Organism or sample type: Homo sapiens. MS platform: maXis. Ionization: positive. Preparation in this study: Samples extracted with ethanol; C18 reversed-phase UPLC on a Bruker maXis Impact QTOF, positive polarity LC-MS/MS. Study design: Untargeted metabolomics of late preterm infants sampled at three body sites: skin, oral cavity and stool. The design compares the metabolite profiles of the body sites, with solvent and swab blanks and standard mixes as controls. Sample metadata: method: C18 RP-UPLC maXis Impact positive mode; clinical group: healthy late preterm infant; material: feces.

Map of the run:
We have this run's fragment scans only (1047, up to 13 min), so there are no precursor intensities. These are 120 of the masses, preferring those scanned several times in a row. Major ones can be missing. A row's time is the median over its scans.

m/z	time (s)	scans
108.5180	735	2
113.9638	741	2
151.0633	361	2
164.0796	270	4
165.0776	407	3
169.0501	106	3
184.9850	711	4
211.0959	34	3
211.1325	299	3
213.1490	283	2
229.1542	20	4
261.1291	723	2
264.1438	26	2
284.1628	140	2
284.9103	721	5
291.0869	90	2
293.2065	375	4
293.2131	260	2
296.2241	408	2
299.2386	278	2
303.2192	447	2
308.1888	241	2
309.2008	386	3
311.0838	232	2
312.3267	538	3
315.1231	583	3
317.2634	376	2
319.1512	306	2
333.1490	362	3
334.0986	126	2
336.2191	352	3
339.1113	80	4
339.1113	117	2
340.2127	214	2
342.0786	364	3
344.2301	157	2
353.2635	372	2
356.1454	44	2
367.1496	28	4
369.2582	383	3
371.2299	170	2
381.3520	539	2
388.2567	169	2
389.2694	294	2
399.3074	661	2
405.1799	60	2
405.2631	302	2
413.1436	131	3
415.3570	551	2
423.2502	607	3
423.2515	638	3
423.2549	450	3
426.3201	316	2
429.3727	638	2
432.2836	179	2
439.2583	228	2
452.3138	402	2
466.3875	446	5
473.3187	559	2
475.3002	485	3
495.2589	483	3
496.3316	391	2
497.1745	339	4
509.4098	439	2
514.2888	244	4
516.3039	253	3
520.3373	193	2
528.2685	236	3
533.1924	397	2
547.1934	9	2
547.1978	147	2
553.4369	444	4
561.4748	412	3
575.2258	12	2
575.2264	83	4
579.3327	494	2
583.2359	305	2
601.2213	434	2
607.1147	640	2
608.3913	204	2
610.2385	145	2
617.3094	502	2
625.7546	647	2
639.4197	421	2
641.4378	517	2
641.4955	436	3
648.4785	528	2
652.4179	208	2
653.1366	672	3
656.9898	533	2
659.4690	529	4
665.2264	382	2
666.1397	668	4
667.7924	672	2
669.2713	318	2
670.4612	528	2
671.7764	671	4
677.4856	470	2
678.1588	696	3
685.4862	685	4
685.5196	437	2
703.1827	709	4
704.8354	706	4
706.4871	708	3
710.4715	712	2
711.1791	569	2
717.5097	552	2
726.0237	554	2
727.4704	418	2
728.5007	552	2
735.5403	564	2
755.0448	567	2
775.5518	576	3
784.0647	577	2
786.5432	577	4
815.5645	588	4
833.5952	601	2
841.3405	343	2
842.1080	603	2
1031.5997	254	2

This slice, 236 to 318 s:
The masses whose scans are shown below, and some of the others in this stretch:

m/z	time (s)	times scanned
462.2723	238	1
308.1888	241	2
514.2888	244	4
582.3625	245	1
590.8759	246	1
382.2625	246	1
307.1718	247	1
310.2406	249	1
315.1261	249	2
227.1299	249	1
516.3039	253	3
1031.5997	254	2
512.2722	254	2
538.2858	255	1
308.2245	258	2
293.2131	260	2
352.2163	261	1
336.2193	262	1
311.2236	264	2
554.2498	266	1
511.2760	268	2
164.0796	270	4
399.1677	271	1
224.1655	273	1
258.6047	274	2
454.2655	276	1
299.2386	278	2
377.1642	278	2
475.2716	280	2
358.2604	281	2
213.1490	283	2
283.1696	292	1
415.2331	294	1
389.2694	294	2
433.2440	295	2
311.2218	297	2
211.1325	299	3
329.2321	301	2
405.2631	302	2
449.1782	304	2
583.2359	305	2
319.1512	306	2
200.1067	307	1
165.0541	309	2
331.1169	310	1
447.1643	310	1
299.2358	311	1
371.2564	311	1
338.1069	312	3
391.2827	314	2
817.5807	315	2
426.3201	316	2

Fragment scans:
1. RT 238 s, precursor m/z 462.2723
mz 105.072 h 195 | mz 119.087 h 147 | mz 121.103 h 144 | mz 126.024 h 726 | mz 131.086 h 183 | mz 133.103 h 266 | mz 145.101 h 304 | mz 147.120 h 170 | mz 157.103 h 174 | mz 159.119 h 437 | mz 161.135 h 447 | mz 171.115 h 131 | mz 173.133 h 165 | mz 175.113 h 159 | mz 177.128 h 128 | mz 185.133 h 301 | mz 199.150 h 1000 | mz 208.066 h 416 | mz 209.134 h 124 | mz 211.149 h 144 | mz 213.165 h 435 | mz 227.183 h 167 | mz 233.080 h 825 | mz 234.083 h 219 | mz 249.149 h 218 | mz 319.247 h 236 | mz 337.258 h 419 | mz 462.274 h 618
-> Tentative composition C26H40NO4S+. Confidence 0.64.
Peak formulas, by exact mass:
- 105.072 C5H13S+
- 119.087 C9H11+
- 121.103 C9H13+
- 126.024 C2H8NO3S+
- 131.086 C10H11+
- 145.101 C11H13+
- 147.120 C8H19S+
- 157.103 C12H13+
- 173.133 C13H17+
- 175.113 C12H15O+
- 177.128 C12H17O+
- 185.133 C14H17+
- 208.066 C7H14NO4S+
- 209.134 C16H17+
- 211.149 C16H19+
- 213.165 C16H21+
- 227.183 C14H27S+
- 233.080 C13H13O4+
- 319.247 C21H35S+
- 337.258 C21H37OS+

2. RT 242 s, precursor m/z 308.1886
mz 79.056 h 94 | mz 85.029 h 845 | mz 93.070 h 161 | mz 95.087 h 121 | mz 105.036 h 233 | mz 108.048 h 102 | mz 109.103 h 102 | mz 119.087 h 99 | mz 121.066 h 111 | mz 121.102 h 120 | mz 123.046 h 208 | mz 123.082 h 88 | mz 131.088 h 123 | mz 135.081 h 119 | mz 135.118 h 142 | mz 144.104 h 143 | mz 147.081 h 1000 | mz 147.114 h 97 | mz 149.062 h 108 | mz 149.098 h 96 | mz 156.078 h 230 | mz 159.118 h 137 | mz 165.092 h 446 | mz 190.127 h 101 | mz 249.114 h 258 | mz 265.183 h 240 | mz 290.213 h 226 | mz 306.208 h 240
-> Tentative composition C17H26NO4+. This scan alone may not settle the call. Confidence 0.71.
Peak formulas, by exact mass:
- 79.056 C6H7+
- 85.029 C4H5O2+
- 93.070 C7H9+
- 95.087 C7H11+
- 109.103 C8H13+
- 119.087 C9H11+
- 121.066 C8H9O+
- 121.102 C9H13+
- 123.082 C8H11O+
- 135.081 C9H11O+
- 135.118 C10H15+
- 144.104 C7H14NO2+
- 147.081 C10H11O+
- 149.098 C10H13O+
- 159.118 C12H15+
- 165.092 C10H13O2+
- 249.114 C14H17O4+
- 265.183 C16H25O3+

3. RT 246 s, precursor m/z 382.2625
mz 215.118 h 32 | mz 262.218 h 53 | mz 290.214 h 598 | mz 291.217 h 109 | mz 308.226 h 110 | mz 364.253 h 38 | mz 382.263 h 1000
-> Tentative composition C21H36NO5+. Confidence 0.67.
Peak formulas, by exact mass:
- 262.218 C17H28NO+
- 290.214 C18H28NO2+
- 308.226 C18H30NO3+
- 364.253 C21H34NO4+
- 382.263 C21H36NO5+ (precursor)
Possible structures for C21H35NO5 [M+H]+ (probability):
- 2,3-dihydroxypropyl 4-(11-hydroxyundecylamino)benzoate, O=C(OCC(O)CO)c1ccc(NCCCCCCCCCCCO)cc1 0.15
- other 0.85

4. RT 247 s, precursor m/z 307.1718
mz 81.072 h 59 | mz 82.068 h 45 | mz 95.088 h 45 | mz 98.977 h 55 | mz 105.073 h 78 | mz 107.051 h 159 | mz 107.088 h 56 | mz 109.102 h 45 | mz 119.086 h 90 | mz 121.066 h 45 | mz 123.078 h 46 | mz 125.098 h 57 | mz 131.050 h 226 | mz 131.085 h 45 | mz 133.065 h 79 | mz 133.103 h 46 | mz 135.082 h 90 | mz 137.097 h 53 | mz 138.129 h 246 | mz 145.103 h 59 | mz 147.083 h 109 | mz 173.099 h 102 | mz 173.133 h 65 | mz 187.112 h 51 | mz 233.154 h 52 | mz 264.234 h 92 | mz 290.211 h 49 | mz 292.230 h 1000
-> Composition C21H23O2+; not identified further. This scan alone may not settle the call. Some main peaks are unassigned, so the spectrum may be mixed.

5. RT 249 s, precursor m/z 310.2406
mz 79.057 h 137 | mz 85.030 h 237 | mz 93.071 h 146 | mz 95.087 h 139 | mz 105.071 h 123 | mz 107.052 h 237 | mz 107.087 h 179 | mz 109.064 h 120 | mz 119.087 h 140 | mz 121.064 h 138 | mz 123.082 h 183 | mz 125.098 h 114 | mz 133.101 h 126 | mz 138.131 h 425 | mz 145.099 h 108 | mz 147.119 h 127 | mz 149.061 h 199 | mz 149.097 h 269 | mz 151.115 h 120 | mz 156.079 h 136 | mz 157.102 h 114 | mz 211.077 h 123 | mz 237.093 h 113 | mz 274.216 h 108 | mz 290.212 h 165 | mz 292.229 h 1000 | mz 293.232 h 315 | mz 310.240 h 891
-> Tentative composition C18H32NO3+. Confidence 0.54.
Peak formulas, by exact mass:
- 85.030 C4H5O2+
- 93.071 C7H9+
- 95.087 C7H11+
- 105.071 C8H9+
- 107.087 C8H11+
- 109.064 C7H9O+
- 119.087 C9H11+
- 121.064 C8H9O+
- 123.082 C8H11O+
- 125.098 C8H13O+
- 133.101 C10H13+
- 149.061 C9H9O2+
- 149.097 C10H13O+
- 157.102 C12H13+
- 274.216 C18H28NO+
- 292.229 C18H30NO2+
- 310.240 C18H32NO3+ (precursor)

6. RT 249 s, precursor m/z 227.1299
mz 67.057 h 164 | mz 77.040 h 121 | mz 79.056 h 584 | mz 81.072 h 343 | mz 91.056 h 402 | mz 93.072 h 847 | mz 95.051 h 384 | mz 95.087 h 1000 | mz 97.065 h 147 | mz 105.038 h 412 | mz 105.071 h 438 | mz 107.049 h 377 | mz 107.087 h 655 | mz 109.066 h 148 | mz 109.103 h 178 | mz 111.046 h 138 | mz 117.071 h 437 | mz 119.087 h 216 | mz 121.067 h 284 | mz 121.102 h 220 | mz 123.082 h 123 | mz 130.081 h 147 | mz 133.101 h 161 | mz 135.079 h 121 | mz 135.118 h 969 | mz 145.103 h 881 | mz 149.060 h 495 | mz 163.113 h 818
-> Likely formula C12H18O4 ([M+H]+, ion C12H19O4+). This scan alone may not settle the call. Confidence 0.81.
Peak formulas, by exact mass:
- 77.040 C6H5+
- 79.056 C6H7+
- 93.072 C7H9+
- 95.051 C6H7O+
- 95.087 C7H11+
- 97.065 C6H9O+
- 105.071 C8H9+
- 107.049 C7H7O+
- 107.087 C8H11+
- 109.066 C7H9O+
- 109.103 C8H13+
- 111.046 C6H7O2+
- 117.071 C9H9+
- 119.087 C9H11+
- 121.102 C9H13+
- 123.082 C8H11O+
- 133.101 C10H13+
- 135.079 C9H11O+
- 135.118 C10H15+
- 145.103 C11H13+
- 149.060 C9H9O2+
- 163.113 C11H15O+

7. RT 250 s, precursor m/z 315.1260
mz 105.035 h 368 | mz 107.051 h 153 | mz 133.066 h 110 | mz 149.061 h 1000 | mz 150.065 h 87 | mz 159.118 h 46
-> Likely Diethylene glycol dibenzoate, O=C(OCCOCCOC(=O)c1ccccc1)c1ccccc1 (C18H18O5, [M+H]+). Confidence 0.89.
Peak formulas, by exact mass:
- 105.035 C7H5O+ benzoyl
- 107.051 C7H7O+
- 133.066 C9H9O+
- 149.061 C9H9O2+
- 159.118 C12H15+
Possible structures for C18H18O5 [M+H]+ (probability):
- Diethylene glycol dibenzoate, O=C(OCCOCCOC(=O)c1ccccc1)c1ccccc1 0.89
- other 0.11

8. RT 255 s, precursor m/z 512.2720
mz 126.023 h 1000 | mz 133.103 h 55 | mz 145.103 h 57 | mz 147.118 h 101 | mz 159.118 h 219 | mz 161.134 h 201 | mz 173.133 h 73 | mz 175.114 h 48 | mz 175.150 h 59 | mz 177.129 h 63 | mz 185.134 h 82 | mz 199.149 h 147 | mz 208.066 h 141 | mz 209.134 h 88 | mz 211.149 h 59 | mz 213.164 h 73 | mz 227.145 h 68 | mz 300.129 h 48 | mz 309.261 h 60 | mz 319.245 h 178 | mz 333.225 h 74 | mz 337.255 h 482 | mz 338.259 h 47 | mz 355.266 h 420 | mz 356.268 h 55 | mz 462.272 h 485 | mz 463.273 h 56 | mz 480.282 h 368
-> Composition C26H42NO7S+; not identified further. Confidence 0.97. Likely class: Steroids and steroid derivatives. This scan alone may not settle the call.
Peak formulas, by exact mass:
- 126.023 C2H8NO3S+
- 133.103 C10H13+
- 145.103 C11H13+
- 147.118 C11H15+
- 159.118 C12H15+
- 161.134 C12H17+
- 173.133 C13H17+
- 177.129 C12H17O+
- 185.134 C14H17+
- 199.149 C15H19+
- 208.066 C7H14NO4S+
- 209.134 C16H17+
- 211.149 C16H19+
- 213.164 C16H21+
- 300.129 C14H22NO4S+

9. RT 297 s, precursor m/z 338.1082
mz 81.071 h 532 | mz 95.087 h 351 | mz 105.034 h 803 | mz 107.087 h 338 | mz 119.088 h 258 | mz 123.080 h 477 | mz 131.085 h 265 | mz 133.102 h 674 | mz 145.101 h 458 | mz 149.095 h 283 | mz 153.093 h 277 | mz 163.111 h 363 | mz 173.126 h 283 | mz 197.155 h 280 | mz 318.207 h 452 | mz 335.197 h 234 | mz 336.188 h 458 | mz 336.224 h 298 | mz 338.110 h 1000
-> [M+Na]+ of C18H18O5; best candidate, uncertain: Diethylene glycol dibenzoate, O=C(OCCOCCOC(=O)c1ccccc1)c1ccccc1. What was isolated is the M+1 isotope of that ion. Confidence 0.53.

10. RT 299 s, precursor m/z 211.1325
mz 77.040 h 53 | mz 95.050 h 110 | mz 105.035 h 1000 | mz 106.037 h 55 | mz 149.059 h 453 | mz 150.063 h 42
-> Likely formula C12H18O3 ([M+H]+, ion C12H19O3+). This scan alone may not settle the call. Confidence 0.76.
Peak formulas, by exact mass:
- 77.040 C6H5+
- 95.050 C6H7O+
- 105.035 C7H5O+
- 149.059 C9H9O2+

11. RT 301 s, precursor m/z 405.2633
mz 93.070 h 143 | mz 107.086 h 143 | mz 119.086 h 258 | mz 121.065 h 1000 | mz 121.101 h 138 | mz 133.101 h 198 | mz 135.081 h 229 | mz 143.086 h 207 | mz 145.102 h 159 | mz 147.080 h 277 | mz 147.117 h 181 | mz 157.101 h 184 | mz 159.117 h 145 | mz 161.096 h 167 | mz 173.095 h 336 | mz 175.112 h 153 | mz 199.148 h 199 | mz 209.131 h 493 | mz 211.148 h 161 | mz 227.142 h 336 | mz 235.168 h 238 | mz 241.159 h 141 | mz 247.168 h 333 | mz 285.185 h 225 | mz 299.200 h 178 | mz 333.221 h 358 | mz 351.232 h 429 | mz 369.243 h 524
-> Likely formula C24H36O5 ([M+H]+, ion C24H37O5+). Confidence 0.92. Likely class: Steroids and steroid derivatives. This scan alone may not settle the call.
Peak formulas, by exact mass:
- 93.070 C7H9+
- 107.086 C8H11+
- 119.086 C9H11+
- 121.065 C8H9O+
- 121.101 C9H13+
- 133.101 C10H13+
- 135.081 C9H11O+
- 143.086 C11H11+
- 145.102 C11H13+
- 147.080 C10H11O+
- 147.117 C11H15+
- 157.101 C12H13+
- 159.117 C12H15+
- 161.096 C11H13O+
- 173.095 C12H13O+
- 175.112 C12H15O+
- 199.148 C15H19+
- 209.131 C16H17+
- 211.148 C16H19+
- 227.142 C16H19O+
- 235.168 C15H23O2+
- 241.159 C17H21O+
- 247.168 C16H23O2+
- 285.185 C19H25O2+
- 299.200 C20H27O2+
- 333.221 C24H29O+
- 351.232 C24H31O2+
- 369.243 C24H33O3+
Possible structures for C24H36O5 [M+H]+ (probability):
- CC(CCC(=O)O)C1CCC2C3CCC4=CC(=O)CC(O)C4(C)C3CC(O)C12C 0.04
- 6beta,12alpha-Dihydroxy-3-oxochol-4-en-24-oic Acid, CC(CCC(=O)O)C1CCC2C3CC(O)C4=CC(=O)CCC4(C)C3CC(O)C12C 0.04
- CC(CCC(=O)O)C1CCC2C3C(O)CC4CC(=O)C=CC4(C)C3CC(O)C12C (in silico) 0.03
- other 0.89

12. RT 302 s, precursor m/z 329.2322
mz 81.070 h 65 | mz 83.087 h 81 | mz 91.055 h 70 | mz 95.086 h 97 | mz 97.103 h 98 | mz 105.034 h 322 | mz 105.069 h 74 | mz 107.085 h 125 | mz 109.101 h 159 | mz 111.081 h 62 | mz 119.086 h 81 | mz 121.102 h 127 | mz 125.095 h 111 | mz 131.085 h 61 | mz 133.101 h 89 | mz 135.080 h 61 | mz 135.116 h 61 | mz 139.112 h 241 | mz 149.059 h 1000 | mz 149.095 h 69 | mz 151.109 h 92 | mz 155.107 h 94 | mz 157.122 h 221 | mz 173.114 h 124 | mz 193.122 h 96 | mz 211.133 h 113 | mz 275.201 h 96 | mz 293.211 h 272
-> A weak lead: FA 18:2;O3, C18H32O5, [M+H]+. Confidence 0.58.
Peak formulas, by exact mass:
- 81.070 C6H9+
- 83.087 C6H11+
- 91.055 C7H7+
- 95.086 C7H11+
- 97.103 C7H13+
- 105.034 C7H5O+
- 105.069 C8H9+
- 107.085 C8H11+
- 109.101 C8H13+
- 111.081 C7H11O+
- 119.086 C9H11+
- 121.102 C9H13+
- 125.095 C8H13O+
- 131.085 C10H11+
- 133.101 C10H13+
- 135.080 C9H11O+
- 135.116 C10H15+
- 139.112 C9H15O+
- 149.059 C9H9O2+
- 149.095 C10H13O+
- 155.107 C9H15O2+
- 157.122 C9H17O2+
- 211.133 C12H19O3+
- 275.201 C18H27O2+
- 293.211 C18H29O3+

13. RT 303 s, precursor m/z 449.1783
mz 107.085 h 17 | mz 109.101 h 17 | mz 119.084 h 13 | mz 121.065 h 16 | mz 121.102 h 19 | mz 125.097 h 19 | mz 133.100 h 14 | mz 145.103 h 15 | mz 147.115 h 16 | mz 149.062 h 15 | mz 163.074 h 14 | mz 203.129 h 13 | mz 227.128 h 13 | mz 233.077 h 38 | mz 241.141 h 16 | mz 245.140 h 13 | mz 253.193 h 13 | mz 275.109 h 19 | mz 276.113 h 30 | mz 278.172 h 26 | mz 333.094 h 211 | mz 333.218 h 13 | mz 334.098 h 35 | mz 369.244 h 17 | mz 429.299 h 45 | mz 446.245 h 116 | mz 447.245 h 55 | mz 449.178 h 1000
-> Tentative composition C21H30NaO9+. Confidence 0.56.
Peak formulas, by exact mass:
- 109.101 C8H13+
- 121.065 C8H9O+
- 121.102 C9H13+
- 125.097 C8H13O+
- 145.103 C11H13+
- 149.062 C9H9O2+
- 203.129 C10H19O4+
- 233.077 C11H14NaO4+
- 241.141 C11H22NaO4+
- 245.140 C12H21O5+
- 333.094 C15H18NaO7+
- 449.178 C21H30NaO9+ (precursor)

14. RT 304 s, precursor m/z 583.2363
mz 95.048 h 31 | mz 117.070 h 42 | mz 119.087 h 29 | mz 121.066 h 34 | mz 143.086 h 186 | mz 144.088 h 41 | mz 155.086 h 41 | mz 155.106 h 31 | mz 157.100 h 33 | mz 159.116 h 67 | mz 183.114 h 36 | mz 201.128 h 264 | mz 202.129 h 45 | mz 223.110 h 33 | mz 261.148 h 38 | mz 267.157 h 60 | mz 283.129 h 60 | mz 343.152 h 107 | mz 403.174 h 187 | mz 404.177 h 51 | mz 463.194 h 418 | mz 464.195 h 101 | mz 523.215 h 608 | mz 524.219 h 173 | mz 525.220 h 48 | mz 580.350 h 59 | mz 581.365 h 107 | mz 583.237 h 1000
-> Tentative composition C26H40NaO13+. Confidence 0.58.
Peak formulas, by exact mass:
- 117.070 C9H9+
- 119.087 C9H11+
- 121.066 C8H9O+
- 143.086 C11H11+
- 155.086 C12H11+
- 201.128 C14H17O+
- 283.129 C16H20NaO3+
- 343.152 C18H24NaO5+
- 403.174 C20H28NaO7+
- 523.215 C24H36NaO11+
- 583.237 C26H40NaO13+ (precursor)

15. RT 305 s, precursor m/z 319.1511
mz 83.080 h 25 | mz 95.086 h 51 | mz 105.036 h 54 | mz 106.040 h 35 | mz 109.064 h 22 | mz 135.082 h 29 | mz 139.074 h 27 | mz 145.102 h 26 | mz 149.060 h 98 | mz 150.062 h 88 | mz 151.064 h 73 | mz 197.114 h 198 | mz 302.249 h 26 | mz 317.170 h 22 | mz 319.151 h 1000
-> Tentative composition C16H24NaO5+. This scan alone may not settle the call. Confidence 0.61.
Peak formulas, by exact mass:
- 95.086 C7H11+
- 135.082 C9H11O+
- 145.102 C11H13+
- 149.060 C9H9O2+
- 197.114 C9H18NaO3+
- 319.151 C16H24NaO5+ (precursor)
Possible structures for C16H24O5 [M+Na]+ (probability):
- 2-[2-(2-propoxyethoxy)ethoxy]ethyl benzoate, CCCOCCOCCOCCOC(=O)c1ccccc1 (in silico) 0.07
- 2-[2-(2-propan-2-yloxyethoxy)ethoxy]ethyl benzoate, CC(C)OCCOCCOCCOC(=O)c1ccccc1 0.07
- other 0.86

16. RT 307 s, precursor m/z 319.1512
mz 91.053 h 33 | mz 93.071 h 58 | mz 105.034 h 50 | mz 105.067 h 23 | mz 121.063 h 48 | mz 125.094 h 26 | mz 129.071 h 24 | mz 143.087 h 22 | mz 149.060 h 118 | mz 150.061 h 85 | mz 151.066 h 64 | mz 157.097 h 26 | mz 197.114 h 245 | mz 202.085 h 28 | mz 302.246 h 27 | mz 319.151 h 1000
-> Likely formula C16H24O5 ([M+Na]+, ion C16H24NaO5+). Confidence 0.89.
Peak formulas, by exact mass:
- 93.071 C7H9+
- 105.034 C7H5O+
- 125.094 C6H14NaO+
- 129.071 C10H9+
- 143.087 C11H11+
- 149.060 C9H9O2+
- 197.114 C9H18NaO3+
- 319.151 C16H24NaO5+ (precursor)
Possible structures for C16H24O5 [M+Na]+ (probability):
- 2-[2-(2-propoxyethoxy)ethoxy]ethyl benzoate, CCCOCCOCCOCCOC(=O)c1ccccc1 (in silico) 0.13
- 2-[2-(2-hydroxypropoxy)propoxy]propyl benzoate, CC(O)COC(C)COC(C)COC(=O)c1ccccc1 0.08
- CC(CO)OCC(C)OCC(C)OC(=O)c1ccccc1 0.06
- 2-[2-(2-propan-2-yloxyethoxy)ethoxy]ethyl benzoate, CC(C)OCCOCCOCCOC(=O)c1ccccc1 0.05
- other 0.68

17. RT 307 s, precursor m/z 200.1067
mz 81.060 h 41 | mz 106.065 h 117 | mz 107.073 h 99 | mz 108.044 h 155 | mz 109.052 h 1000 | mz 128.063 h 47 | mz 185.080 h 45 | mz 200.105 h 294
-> Tentatively 3-(4-methylanilino)phenol, Cc1ccc(Nc2cccc(O)c2)cc1 or a related isomer (C13H13NO, [M+H]+). Confidence 0.50.
Peak formulas, by exact mass:
- 106.065 C7H8N+
- 108.044 C6H6NO+
- 200.105 C13H14NO+ (precursor)

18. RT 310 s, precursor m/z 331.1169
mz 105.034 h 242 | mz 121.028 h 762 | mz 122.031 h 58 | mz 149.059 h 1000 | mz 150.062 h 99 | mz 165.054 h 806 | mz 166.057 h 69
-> Likely formula C18H18O6 ([M+H]+, ion C18H19O6+). This scan alone may not settle the call. Confidence 0.83.
Peak formulas, by exact mass:
- 105.034 C7H5O+
- 121.028 C7H5O2+
- 149.059 C9H9O2+
- 165.054 C9H9O3+
Possible structures for C18H18O6 [M+H]+ (probability):
- O=C(OCCOCCOC(=O)c1ccc(O)cc1)c1ccccc1 (in silico) 0.14
- O=C(OCCOCCOC(=O)c1ccccc1O)c1ccccc1 (in silico) 0.05
- other 0.81

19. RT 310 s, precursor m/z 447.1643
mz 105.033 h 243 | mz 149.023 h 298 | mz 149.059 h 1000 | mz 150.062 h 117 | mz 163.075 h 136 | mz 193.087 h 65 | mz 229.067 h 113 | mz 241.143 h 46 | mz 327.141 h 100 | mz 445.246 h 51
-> Tentative composition C23H27O9+. Confidence 0.90.
Peak formulas, by exact mass:
- 105.033 C7H5O+
- 149.023 C8H5O3+
- 149.059 C9H9O2+
- 163.075 C10H11O2+
- 193.087 C11H13O3+
- 229.067 C17H9O+
- 241.143 C13H21O4+
- 327.141 C16H23O7+
Possible structures for C23H26O9 [M+H]+ (probability):
- O=C(OCCOCCOCCOCCOC(=O)c1ccccc1C(=O)O)c1ccccc1 (in silico) 0.13
- O=C(OCCOCCOC(=O)c1ccccc1C(=O)OCCOCCO)c1ccccc1 (in silico) 0.06
- other 0.81

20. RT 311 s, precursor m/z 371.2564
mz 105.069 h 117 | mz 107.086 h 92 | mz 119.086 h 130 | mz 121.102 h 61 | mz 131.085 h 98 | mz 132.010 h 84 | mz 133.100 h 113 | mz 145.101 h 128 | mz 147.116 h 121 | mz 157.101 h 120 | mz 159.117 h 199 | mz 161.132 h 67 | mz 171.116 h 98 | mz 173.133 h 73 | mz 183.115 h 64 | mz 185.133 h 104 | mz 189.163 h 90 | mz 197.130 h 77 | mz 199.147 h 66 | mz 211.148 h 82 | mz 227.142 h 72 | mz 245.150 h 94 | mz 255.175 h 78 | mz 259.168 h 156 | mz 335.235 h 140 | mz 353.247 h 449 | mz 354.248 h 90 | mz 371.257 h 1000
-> Composition C24H35O3+; not identified further. This scan alone may not settle the call. Confidence 0.95.
Peak formulas, by exact mass:
- 105.069 C8H9+
- 107.086 C8H11+
- 119.086 C9H11+
- 121.102 C9H13+
- 131.085 C10H11+
- 133.100 C10H13+
- 145.101 C11H13+
- 147.116 C11H15+
- 157.101 C12H13+
- 159.117 C12H15+
- 161.132 C12H17+
- 171.116 C13H15+
- 173.133 C13H17+
- 183.115 C14H15+
- 185.133 C14H17+
- 189.163 C14H21+
- 199.147 C15H19+
- 211.148 C16H19+
- 227.142 C16H19O+
- 255.175 C18H23O+
- 259.168 C17H23O2+
- 335.235 C24H31O+
- 353.247 C24H33O2+
- 371.257 C24H35O3+ (precursor)

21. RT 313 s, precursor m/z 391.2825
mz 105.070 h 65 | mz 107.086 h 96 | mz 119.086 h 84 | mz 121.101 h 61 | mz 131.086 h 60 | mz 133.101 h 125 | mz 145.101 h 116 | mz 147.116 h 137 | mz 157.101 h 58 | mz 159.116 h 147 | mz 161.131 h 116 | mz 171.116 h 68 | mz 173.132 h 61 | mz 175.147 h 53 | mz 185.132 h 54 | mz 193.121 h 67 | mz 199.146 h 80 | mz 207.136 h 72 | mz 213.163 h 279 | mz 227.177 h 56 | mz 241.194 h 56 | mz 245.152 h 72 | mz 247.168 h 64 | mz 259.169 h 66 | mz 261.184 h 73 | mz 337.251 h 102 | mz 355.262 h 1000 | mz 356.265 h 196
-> Tentative composition C24H39O4+. This scan alone may not settle the call. Confidence 0.83.
Peak formulas, by exact mass:
- 105.070 C8H9+
- 107.086 C8H11+
- 119.086 C9H11+
- 121.101 C9H13+
- 131.086 C10H11+
- 133.101 C10H13+
- 145.101 C11H13+
- 147.116 C11H15+
- 157.101 C12H13+
- 159.116 C12H15+
- 161.131 C12H17+
- 171.116 C13H15+
- 173.132 C13H17+
- 175.147 C13H19+
- 185.132 C14H17+
- 193.121 C12H17O2+
- 199.146 C15H19+
- 207.136 C13H19O2+
- 213.163 C16H21+
- 241.194 C18H25+
- 245.152 C16H21O2+
- 247.168 C16H23O2+
- 259.169 C17H23O2+
- 261.184 C17H25O2+
- 337.251 C24H33O+
- 355.262 C24H35O2+
Possible structures (probability):
- CC(CCC(=O)O)C1CCC2C3CC(=O)C4CC(O)CCC4(C)C3CCC12C as [M+H]+ 0.11
- 3beta,7beta-Dihydroxychol-5-en-24-oic Acid, CC(CCC(=O)O)C1CCC2C3C(O)C=C4CC(O)CCC4(C)C3CCC12C as [M+H]+ 0.04
- Muricholic acid, CC(CCC(=O)O)C1CCC2C3C(O)C(O)C4CC(O)CCC4(C)C3CCC12C as [M+H-H2O]+ 0.03
- 12alpha-hydroxy-3-oxo-5beta-cholan-24-oate, CC(CCC(=O)O)C1CCC2C3CCC4CC(=O)CCC4(C)C3CC(O)C12C as [M+H]+ 0.03
- other 0.79

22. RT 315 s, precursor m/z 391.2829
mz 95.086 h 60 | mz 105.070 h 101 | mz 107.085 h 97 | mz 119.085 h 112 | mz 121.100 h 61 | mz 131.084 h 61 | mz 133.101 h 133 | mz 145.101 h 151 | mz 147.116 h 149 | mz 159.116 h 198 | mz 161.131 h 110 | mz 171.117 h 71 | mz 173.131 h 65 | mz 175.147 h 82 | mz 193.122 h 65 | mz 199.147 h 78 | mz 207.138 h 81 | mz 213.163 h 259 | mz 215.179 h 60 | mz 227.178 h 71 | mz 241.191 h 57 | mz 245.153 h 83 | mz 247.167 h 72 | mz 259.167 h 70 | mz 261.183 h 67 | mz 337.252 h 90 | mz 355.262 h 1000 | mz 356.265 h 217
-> Tentative composition C24H39O4+. This scan alone may not settle the call. Confidence 0.89.
Peak formulas, by exact mass:
- 95.086 C7H11+
- 105.070 C8H9+
- 107.085 C8H11+
- 119.085 C9H11+
- 121.100 C9H13+
- 131.084 C10H11+
- 133.101 C10H13+
- 145.101 C11H13+
- 147.116 C11H15+
- 159.116 C12H15+
- 161.131 C12H17+
- 171.117 C13H15+
- 173.131 C13H17+
- 175.147 C13H19+
- 193.122 C12H17O2+
- 199.147 C15H19+
- 207.138 C13H19O2+
- 213.163 C16H21+
- 215.179 C16H23+
- 227.178 C17H23+
- 245.153 C16H21O2+
- 247.167 C16H23O2+
- 259.167 C17H23O2+
- 261.183 C17H25O2+
- 337.252 C24H33O+
- 355.262 C24H35O2+
Possible structures (probability):
- CC(CCC(=O)O)C1CCC2C3CC(=O)C4CC(O)CCC4(C)C3CCC12C as [M+H]+ 0.13
- 3beta,7beta-Dihydroxychol-5-en-24-oic Acid, CC(CCC(=O)O)C1CCC2C3C(O)C=C4CC(O)CCC4(C)C3CCC12C as [M+H]+ 0.05
- Muricholic acid, CC(CCC(=O)O)C1CCC2C3C(O)C(O)C4CC(O)CCC4(C)C3CCC12C as [M+H-H2O]+ 0.03
- 12alpha-hydroxy-3-oxo-5beta-cholan-24-oate, CC(CCC(=O)O)C1CCC2C3CCC4CC(=O)CCC4(C)C3CC(O)C12C as [M+H]+ 0.03
- other 0.76

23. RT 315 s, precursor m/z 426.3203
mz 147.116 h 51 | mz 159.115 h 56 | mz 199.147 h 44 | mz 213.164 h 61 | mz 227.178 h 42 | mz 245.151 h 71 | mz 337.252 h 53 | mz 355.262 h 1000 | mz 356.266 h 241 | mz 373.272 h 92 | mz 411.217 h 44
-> [M+NH4]+ of C24H40O5: cholic acid, CC(CCC(=O)O)C1CCC2C3C(O)CC4CC(O)CCC4(C)C3CC(O)C12C, or an isomer much like it. Confidence 0.99.
Peak formulas, by exact mass:
- 147.116 C11H15+
- 199.147 C15H19+
- 213.164 C16H21+
- 227.178 C17H23+
- 337.252 C24H33O+
- 355.262 C24H35O2+
- 373.272 C24H37O3+
Possible structures for C24H40O5 [M+NH4]+ (probability):
- cholic acid, CC(CCC(=O)O)C1CCC2C3C(O)CC4CC(O)CCC4(C)C3CC(O)C12C 0.45
- Muricholic acid, CC(CCC(=O)O)C1CCC2C3C(O)C(O)C4CC(O)CCC4(C)C3CCC12C 0.10
- CC(CCC(=O)O)C1C(O)CC2C3C(O)CC4CCCCC4(C)C3CC(O)C21C 0.07
- CC(CCC(=O)O)C1CC(O)C2C3CCC4CC(O)CCC4(C)C3C(O)CC12C 0.05
- 1,3,12-Trihydroxycholan-24-oic acid, CC(CCC(=O)O)C1CCC2C3CCC4CC(O)CC(O)C4(C)C3CC(O)C12C 0.04
- other 0.29

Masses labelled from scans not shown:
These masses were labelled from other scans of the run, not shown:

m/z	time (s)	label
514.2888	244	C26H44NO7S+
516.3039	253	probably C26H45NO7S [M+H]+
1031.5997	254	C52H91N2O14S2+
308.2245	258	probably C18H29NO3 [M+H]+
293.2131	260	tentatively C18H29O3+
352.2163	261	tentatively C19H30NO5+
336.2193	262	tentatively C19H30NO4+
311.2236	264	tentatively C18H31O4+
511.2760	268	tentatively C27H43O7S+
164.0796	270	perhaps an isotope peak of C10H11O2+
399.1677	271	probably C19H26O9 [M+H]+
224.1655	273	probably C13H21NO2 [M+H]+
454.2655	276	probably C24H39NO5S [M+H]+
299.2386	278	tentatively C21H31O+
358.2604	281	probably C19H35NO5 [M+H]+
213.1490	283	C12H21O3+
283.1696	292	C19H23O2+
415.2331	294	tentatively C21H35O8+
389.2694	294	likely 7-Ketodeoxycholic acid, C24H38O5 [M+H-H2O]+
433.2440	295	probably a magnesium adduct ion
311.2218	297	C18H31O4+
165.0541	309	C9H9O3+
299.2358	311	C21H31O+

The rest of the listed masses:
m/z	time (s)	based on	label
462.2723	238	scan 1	tentatively C26H40NO4S+
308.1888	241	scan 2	tentatively C17H26NO4+
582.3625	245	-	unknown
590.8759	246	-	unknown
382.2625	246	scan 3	tentatively C21H36NO5+
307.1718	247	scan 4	probably C21H23O2+ (the spectrum may be mixed)
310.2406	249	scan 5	tentatively C18H32NO3+
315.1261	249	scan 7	likely Diethylene glycol dibenzoate, C18H18O5 [M+H]+, usually a lab contaminant
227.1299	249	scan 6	probably C12H18O4 [M+H]+
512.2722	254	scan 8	probably C26H42NO7S+
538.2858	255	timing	probably [M+Na]+ of the molecule that gives 516.3039 (C26H45NO7S)
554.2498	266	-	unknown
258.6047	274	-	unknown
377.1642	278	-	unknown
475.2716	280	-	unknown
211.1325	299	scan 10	probably C12H18O3 [M+H]+
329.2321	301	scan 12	tentatively FA 18:2;O3, C18H32O5 [M+H]+
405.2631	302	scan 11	probably C24H36O5 [M+H]+
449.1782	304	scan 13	tentatively C21H30NaO9+
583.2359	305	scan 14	tentatively C26H40NaO13+
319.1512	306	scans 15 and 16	probably C16H24O5 [M+Na]+
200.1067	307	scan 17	tentatively 3-(4-methylanilino)phenol or an isomer, C13H13NO [M+H]+
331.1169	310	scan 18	probably C18H18O6 [M+H]+
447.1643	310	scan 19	tentatively C23H27O9+
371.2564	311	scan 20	probably C24H35O3+
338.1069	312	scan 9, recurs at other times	perhaps an isotope peak of C18H18NaO5+ (perhaps background, or a peak's tail)
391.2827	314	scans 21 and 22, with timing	probably [M+H-H2O]+ of the molecule that gives 426.3201 (cholic acid or an isomer)
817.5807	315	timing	probably [2M+H]+ of the molecule that gives 426.3201 (cholic acid or an isomer)
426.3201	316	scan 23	cholic acid or an isomer, C24H40O5 [M+NH4]+

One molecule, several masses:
- At 253 s, 2 masses probably come from one molecule, C26H45NO7S: 516.3039 [M+H]+ and 538.2858 [M+Na]+.
- At 316 s, 3 masses probably come from one molecule, cholic acid or an isomer (C24H40O5): 426.3201 [M+NH4]+, 391.2827 [M+H-H2O]+ and 817.5807 [2M+H]+.